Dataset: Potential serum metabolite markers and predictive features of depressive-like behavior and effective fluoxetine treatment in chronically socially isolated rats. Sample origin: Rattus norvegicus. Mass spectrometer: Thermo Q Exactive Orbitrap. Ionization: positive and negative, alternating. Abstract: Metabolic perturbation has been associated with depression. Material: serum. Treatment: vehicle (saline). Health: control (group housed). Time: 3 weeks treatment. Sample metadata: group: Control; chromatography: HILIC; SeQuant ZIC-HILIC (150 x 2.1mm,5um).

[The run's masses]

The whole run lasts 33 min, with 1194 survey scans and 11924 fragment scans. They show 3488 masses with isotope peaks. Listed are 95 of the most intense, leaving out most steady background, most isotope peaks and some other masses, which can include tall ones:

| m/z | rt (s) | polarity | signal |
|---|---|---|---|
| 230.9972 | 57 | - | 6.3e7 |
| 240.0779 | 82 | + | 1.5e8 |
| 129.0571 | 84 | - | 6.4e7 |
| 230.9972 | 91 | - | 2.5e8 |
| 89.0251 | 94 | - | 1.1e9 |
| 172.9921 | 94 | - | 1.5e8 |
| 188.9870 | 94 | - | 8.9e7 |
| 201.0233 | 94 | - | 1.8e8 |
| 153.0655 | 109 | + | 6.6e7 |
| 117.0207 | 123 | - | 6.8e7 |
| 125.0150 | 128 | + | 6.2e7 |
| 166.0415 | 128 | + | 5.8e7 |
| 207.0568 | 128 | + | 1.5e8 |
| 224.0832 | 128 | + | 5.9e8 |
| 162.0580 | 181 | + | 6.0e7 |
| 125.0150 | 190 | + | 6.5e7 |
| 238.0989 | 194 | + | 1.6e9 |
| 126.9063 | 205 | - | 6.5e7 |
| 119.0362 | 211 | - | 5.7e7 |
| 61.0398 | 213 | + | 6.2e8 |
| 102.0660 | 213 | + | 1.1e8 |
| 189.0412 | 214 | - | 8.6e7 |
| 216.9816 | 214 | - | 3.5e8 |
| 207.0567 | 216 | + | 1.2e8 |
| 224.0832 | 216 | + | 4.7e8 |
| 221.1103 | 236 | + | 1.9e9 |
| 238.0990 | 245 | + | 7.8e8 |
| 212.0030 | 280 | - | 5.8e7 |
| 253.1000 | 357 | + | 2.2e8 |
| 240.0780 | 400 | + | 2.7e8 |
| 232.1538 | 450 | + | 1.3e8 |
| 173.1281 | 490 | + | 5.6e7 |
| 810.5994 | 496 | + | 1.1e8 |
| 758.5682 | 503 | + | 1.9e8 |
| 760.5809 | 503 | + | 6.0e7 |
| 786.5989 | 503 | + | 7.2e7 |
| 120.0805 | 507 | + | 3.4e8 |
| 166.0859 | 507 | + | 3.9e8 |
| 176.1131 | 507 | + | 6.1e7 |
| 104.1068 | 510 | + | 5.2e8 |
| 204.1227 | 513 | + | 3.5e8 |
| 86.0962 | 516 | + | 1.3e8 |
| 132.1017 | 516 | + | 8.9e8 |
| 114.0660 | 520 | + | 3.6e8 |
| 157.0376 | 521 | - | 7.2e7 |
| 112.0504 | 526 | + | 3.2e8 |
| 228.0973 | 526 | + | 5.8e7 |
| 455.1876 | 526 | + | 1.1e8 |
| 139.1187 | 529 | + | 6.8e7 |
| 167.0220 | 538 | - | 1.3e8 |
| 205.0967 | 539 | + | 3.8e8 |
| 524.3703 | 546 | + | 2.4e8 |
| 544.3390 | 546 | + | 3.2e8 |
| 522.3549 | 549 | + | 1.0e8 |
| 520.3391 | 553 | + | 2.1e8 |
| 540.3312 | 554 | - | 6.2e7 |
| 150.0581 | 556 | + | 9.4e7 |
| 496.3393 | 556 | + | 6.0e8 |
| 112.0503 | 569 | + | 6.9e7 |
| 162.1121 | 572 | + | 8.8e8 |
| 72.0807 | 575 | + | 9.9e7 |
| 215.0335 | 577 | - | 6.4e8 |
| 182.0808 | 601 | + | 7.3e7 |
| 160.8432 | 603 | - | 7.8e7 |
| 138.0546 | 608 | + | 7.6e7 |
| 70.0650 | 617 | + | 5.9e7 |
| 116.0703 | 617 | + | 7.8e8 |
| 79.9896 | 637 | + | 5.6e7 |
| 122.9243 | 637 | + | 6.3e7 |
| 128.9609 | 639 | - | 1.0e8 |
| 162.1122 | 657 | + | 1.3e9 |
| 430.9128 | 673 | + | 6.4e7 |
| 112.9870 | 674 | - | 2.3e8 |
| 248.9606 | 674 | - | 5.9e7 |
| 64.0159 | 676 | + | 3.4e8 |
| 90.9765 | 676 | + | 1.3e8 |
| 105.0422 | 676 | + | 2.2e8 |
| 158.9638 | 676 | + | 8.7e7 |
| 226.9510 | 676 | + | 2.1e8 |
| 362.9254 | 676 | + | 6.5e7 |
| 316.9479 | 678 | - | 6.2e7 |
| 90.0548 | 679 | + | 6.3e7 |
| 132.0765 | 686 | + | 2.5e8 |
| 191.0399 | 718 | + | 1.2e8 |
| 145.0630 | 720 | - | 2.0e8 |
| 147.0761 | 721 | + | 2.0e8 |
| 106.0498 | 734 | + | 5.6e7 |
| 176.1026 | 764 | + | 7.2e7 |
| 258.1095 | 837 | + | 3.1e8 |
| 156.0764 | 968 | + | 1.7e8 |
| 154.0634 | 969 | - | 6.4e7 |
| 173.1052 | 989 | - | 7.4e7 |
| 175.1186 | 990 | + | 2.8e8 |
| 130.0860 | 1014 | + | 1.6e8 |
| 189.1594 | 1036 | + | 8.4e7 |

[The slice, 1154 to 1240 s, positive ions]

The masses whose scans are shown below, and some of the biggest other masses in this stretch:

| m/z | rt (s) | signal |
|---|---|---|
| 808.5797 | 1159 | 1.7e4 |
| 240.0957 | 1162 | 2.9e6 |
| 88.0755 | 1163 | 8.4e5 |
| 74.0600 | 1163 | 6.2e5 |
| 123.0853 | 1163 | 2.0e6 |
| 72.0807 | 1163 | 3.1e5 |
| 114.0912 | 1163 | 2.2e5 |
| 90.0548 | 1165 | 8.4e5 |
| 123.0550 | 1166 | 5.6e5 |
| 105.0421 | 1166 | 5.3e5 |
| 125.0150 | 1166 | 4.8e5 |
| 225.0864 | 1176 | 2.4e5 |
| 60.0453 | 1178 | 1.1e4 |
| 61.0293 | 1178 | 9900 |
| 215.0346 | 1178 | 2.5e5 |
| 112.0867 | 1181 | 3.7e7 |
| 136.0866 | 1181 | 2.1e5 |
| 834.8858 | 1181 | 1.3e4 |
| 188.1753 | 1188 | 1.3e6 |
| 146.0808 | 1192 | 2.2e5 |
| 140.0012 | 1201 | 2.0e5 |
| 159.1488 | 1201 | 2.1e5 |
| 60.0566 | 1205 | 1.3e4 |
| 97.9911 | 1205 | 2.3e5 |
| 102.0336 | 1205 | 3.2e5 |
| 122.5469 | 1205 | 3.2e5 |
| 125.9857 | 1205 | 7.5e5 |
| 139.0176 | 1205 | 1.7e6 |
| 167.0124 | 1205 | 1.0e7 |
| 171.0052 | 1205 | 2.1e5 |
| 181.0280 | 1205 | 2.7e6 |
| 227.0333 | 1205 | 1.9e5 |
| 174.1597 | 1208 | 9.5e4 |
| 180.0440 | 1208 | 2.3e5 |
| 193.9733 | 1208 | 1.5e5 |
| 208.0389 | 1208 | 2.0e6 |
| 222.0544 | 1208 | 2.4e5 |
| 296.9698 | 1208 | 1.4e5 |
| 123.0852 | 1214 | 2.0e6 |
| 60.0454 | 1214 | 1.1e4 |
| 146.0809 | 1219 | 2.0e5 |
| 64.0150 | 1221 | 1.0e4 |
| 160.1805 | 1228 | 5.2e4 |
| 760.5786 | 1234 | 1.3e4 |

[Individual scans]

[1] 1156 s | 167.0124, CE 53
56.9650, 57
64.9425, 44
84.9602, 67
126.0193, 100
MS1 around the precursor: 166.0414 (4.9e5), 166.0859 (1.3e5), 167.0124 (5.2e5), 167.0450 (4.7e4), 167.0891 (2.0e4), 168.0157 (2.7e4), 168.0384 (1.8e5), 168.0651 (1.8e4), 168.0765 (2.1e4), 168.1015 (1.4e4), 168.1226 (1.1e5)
Reads as inorganic or metal-containing ion.

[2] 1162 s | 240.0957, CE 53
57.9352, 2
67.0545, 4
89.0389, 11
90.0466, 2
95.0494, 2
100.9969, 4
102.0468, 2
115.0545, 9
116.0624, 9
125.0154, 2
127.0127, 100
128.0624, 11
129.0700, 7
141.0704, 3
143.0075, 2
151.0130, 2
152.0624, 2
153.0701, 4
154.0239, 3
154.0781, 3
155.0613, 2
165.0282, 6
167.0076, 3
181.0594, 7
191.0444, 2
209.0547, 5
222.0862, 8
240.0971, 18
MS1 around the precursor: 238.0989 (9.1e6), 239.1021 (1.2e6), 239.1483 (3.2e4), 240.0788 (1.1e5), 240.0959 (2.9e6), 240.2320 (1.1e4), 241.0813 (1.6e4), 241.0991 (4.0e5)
Composition C13H17ClNO+; not identified further. The selected precursor is its M+2 isotope peak.

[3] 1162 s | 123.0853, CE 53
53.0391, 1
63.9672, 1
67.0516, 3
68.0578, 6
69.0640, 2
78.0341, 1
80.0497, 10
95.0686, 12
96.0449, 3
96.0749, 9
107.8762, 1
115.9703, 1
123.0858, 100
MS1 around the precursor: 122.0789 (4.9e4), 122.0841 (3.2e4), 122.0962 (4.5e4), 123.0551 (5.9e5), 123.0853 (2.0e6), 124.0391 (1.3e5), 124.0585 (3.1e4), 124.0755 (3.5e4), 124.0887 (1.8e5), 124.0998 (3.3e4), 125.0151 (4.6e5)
Mass differences fit HCN to 96.0749.

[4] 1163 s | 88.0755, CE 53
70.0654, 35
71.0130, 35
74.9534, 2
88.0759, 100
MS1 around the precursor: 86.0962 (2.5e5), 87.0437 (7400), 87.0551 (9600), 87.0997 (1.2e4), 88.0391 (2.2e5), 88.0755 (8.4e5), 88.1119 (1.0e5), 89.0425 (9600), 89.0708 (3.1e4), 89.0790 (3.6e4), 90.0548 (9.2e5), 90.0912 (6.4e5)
Mass differences fit H2O to 70.0654. Ion C4H10NO+, likely [M+H]+ of C4H9NO; structure open.

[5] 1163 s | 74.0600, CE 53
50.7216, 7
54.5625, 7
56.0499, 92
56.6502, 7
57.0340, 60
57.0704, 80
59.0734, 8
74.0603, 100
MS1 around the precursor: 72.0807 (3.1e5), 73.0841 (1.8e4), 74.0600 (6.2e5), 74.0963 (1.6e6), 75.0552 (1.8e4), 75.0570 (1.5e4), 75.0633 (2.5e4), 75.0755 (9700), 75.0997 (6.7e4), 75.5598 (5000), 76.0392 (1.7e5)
Mass differences fit NH3 to 57.0340, H2O to 56.0499. Ion C3H8NO+, likely [M+H]+ of C3H7NO; structure open. The spectrum may be mixed.
Ranked candidates for C3H7NO [M+H]+: Aminoacetone, CC(=O)CN 51% | none of these 49%

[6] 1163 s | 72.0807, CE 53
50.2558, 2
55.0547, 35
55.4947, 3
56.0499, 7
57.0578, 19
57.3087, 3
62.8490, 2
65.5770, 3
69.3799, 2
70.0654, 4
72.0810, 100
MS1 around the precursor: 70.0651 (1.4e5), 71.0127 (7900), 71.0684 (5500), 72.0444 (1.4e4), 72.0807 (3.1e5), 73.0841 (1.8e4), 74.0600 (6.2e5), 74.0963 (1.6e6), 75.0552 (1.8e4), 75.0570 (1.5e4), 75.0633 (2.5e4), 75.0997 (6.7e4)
Mass differences fit NH3 to 55.0547. Composition C4H10N+; not identified further.

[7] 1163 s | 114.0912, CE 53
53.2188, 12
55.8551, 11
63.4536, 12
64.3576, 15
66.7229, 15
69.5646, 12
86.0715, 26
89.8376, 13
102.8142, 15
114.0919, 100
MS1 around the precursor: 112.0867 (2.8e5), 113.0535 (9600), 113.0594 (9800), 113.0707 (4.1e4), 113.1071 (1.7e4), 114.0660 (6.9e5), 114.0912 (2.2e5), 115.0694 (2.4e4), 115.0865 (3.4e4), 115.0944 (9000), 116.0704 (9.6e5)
Composition C6H12NO+; not identified further. This scan alone may not settle the call. The spectrum may be mixed.

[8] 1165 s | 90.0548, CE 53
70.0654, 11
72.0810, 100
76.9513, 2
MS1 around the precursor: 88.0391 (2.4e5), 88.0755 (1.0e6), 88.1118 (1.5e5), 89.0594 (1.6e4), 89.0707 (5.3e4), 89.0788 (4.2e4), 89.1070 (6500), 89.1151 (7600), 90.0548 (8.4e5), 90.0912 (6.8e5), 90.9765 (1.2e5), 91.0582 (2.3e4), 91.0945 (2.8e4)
Composition C3H8NO2+; not identified further. Much of the strong signal is not assigned to this ion.

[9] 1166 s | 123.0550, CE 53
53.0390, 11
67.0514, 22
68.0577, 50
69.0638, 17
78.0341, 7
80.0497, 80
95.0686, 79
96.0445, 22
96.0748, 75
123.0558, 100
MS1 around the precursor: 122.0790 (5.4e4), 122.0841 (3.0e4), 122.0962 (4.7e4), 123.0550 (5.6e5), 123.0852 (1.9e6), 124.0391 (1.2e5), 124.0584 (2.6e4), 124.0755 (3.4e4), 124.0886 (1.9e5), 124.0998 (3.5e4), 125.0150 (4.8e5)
Mass differences fit HNCO to 80.0497. [M+H]+ of C6H6N2O: Nicotinamide, NC(=O)c1cccnc1. The spectrum may be mixed.

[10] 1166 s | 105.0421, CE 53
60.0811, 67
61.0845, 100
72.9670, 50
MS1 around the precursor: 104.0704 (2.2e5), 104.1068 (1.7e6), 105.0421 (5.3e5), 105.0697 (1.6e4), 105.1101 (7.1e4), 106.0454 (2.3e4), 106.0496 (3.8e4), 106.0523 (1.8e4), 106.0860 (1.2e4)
Composition C4H6N2Na+; not identified further. This ion alone may not settle the call.

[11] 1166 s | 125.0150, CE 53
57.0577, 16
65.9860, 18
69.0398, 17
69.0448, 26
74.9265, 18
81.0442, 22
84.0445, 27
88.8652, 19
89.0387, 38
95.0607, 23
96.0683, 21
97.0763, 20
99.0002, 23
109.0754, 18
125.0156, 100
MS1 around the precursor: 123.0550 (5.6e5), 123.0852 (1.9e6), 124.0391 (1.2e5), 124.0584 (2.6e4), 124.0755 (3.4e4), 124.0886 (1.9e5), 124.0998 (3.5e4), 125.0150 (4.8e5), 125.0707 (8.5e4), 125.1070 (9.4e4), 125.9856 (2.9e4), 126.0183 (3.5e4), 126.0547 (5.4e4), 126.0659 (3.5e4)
Mass differences fit HCl to 89.0387. Composition C7H6Cl+; not identified further. This scan alone may not settle the call.

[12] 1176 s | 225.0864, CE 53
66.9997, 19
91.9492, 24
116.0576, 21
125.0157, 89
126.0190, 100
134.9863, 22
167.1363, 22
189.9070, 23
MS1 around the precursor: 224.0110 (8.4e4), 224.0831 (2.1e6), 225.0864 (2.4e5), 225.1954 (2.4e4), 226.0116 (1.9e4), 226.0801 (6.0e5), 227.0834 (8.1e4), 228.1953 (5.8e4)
Composition C12H15ClNO+; not identified further. The selected precursor is its M+1 isotope peak.

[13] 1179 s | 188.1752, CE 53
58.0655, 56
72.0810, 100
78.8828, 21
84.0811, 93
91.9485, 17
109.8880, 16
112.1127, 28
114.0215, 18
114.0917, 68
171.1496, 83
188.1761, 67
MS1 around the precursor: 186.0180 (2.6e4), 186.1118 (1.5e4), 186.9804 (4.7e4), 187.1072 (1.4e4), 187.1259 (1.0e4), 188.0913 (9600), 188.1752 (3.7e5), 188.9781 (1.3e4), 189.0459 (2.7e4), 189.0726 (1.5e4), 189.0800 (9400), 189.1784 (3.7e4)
Putatively N8-Acetylspermidine (C9H21N3O, [M+H]+): CC(O)=NCCCCNCCCN Isomers are not excluded.

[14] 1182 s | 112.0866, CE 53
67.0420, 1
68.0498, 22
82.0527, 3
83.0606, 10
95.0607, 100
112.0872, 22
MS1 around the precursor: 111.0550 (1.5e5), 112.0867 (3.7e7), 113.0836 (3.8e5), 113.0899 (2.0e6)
Neutral formula C5H9N3 ([M+H]+); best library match Histamine, SMILES NCCc1c[nH]cn1.

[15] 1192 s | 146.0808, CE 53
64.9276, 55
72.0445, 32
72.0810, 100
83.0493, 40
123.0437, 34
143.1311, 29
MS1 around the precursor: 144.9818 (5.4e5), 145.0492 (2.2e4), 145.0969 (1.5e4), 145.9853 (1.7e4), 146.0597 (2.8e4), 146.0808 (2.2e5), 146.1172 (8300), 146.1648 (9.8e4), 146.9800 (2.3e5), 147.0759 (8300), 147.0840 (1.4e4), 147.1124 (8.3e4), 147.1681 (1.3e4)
Mass differences fit C2H2O3 to 72.0810. Ion C6H12NO3+, likely [M+H]+ of C6H11NO3; structure open.
Ranked candidates for C6H11NO3 [M+H]+: 3-amino-4-methyl-2-oxopentanoic acid, CC(C)C(N)C(=O)C(=O)O 9% | 2-formamido-3-methylbutanoic acid, CC(C)C(NC=O)C(=O)O 4% | none of these 87%

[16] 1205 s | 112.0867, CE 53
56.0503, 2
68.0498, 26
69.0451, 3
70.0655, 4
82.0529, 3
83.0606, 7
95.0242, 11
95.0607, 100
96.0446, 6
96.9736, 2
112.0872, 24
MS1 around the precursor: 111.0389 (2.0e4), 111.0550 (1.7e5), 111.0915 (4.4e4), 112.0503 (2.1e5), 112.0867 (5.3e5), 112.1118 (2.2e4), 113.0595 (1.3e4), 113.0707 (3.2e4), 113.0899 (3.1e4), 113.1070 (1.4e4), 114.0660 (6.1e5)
[M+H]+ of C5H9N3: Histamine, NCCc1c[nH]cn1. Class: Organonitrogen compounds.
Ranked candidates for C5H9N3 [M+H]+: Histamine, NCCc1c[nH]cn1 94% | none of these 6%

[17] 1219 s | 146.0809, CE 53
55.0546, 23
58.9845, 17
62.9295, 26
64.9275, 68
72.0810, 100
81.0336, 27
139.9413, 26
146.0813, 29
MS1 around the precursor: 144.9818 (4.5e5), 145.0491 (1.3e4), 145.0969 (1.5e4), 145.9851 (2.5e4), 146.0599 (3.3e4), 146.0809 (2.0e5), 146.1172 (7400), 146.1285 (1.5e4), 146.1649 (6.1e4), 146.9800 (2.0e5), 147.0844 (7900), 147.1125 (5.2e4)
Mass differences fit C2H2O3 to 72.0810. Ion C6H12NO3+, likely [M+H]+ of C6H11NO3; structure open.
Ranked candidates for C6H11NO3 [M+H]+: 3-amino-4-methyl-2-oxopentanoic acid, CC(C)C(N)C(=O)C(=O)O 18% | 3-amino-2-oxohexanoic acid, CCCC(N)C(=O)C(=O)O 5% | 6-amino-2-oxohexanoic acid, NCCCCC(=O)C(=O)O 3% | none of these 74%

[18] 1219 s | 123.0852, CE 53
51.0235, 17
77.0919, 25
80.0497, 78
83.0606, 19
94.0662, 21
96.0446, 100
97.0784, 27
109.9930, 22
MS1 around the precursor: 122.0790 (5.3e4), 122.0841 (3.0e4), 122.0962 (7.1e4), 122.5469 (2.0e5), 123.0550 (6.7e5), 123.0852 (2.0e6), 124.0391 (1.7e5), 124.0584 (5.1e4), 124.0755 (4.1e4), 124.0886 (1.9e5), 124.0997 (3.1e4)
Unassigned.

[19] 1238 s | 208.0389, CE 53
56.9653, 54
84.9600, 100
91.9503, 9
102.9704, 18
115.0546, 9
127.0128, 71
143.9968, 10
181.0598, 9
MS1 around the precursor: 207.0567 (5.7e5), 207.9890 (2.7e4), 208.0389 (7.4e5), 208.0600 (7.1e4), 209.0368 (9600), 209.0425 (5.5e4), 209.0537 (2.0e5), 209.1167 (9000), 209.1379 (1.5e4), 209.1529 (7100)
Reads as inorganic or metal-containing ion.

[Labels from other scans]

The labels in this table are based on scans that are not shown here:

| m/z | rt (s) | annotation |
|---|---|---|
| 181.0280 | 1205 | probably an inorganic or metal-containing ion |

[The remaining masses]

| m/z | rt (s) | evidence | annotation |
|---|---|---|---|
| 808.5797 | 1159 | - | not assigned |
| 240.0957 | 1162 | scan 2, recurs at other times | perhaps an isotope peak of C13H17ClNO+ (perhaps background, or a peak's tail) |
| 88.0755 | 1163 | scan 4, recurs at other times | probably C4H9NO [M+H]+ (perhaps background, or a peak's tail) |
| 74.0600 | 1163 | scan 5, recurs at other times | probably C3H7NO [M+H]+ (the spectrum may be mixed) (perhaps background, or a peak's tail) |
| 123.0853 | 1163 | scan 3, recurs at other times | not assigned (perhaps background, or a peak's tail) |
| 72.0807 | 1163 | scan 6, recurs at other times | C4H10N+ (perhaps background, or a peak's tail) |
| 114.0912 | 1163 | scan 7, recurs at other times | probably C6H12NO+ (the spectrum may be mixed) (perhaps background, or a peak's tail) |
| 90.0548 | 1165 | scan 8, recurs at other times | probably C3H8NO2+ (the spectrum may be mixed) (perhaps background, or a peak's tail) |
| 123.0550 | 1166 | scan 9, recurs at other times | likely Nicotinamide, C6H6N2O [M+H]+ (the spectrum may be mixed) (perhaps background, or a peak's tail) |
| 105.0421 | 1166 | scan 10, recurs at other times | probably C4H6N2Na+ (perhaps background, or a peak's tail) |
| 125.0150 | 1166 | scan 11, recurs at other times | probably C7H6Cl+ (perhaps background, or a peak's tail) |
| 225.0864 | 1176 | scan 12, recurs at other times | perhaps an isotope peak of C12H15ClNO+ (perhaps background, or a peak's tail) |
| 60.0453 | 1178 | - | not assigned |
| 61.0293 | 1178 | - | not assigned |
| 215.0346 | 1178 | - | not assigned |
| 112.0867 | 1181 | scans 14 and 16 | putatively Histamine, C5H9N3 [M+H]+ |
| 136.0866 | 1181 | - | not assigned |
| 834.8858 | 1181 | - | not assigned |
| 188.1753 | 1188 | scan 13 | putatively N8-Acetylspermidine, C9H21N3O [M+H]+ |
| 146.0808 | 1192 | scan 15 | probably C6H11NO3 [M+H]+ |
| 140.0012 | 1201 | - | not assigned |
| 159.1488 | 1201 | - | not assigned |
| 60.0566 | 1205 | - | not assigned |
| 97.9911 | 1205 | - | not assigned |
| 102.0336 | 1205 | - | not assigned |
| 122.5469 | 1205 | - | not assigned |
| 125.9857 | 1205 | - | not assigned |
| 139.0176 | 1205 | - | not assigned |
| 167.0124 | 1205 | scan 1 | probably an inorganic or metal-containing ion |
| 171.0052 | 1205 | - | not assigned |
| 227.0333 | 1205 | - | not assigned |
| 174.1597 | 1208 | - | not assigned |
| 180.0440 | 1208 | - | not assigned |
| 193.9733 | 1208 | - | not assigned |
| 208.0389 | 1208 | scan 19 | probably an inorganic or metal-containing ion |
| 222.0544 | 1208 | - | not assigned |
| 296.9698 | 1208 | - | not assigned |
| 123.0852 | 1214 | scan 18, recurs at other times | not assigned (perhaps background, or a peak's tail) |
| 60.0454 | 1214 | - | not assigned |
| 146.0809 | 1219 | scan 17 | probably C6H11NO3 [M+H]+ |
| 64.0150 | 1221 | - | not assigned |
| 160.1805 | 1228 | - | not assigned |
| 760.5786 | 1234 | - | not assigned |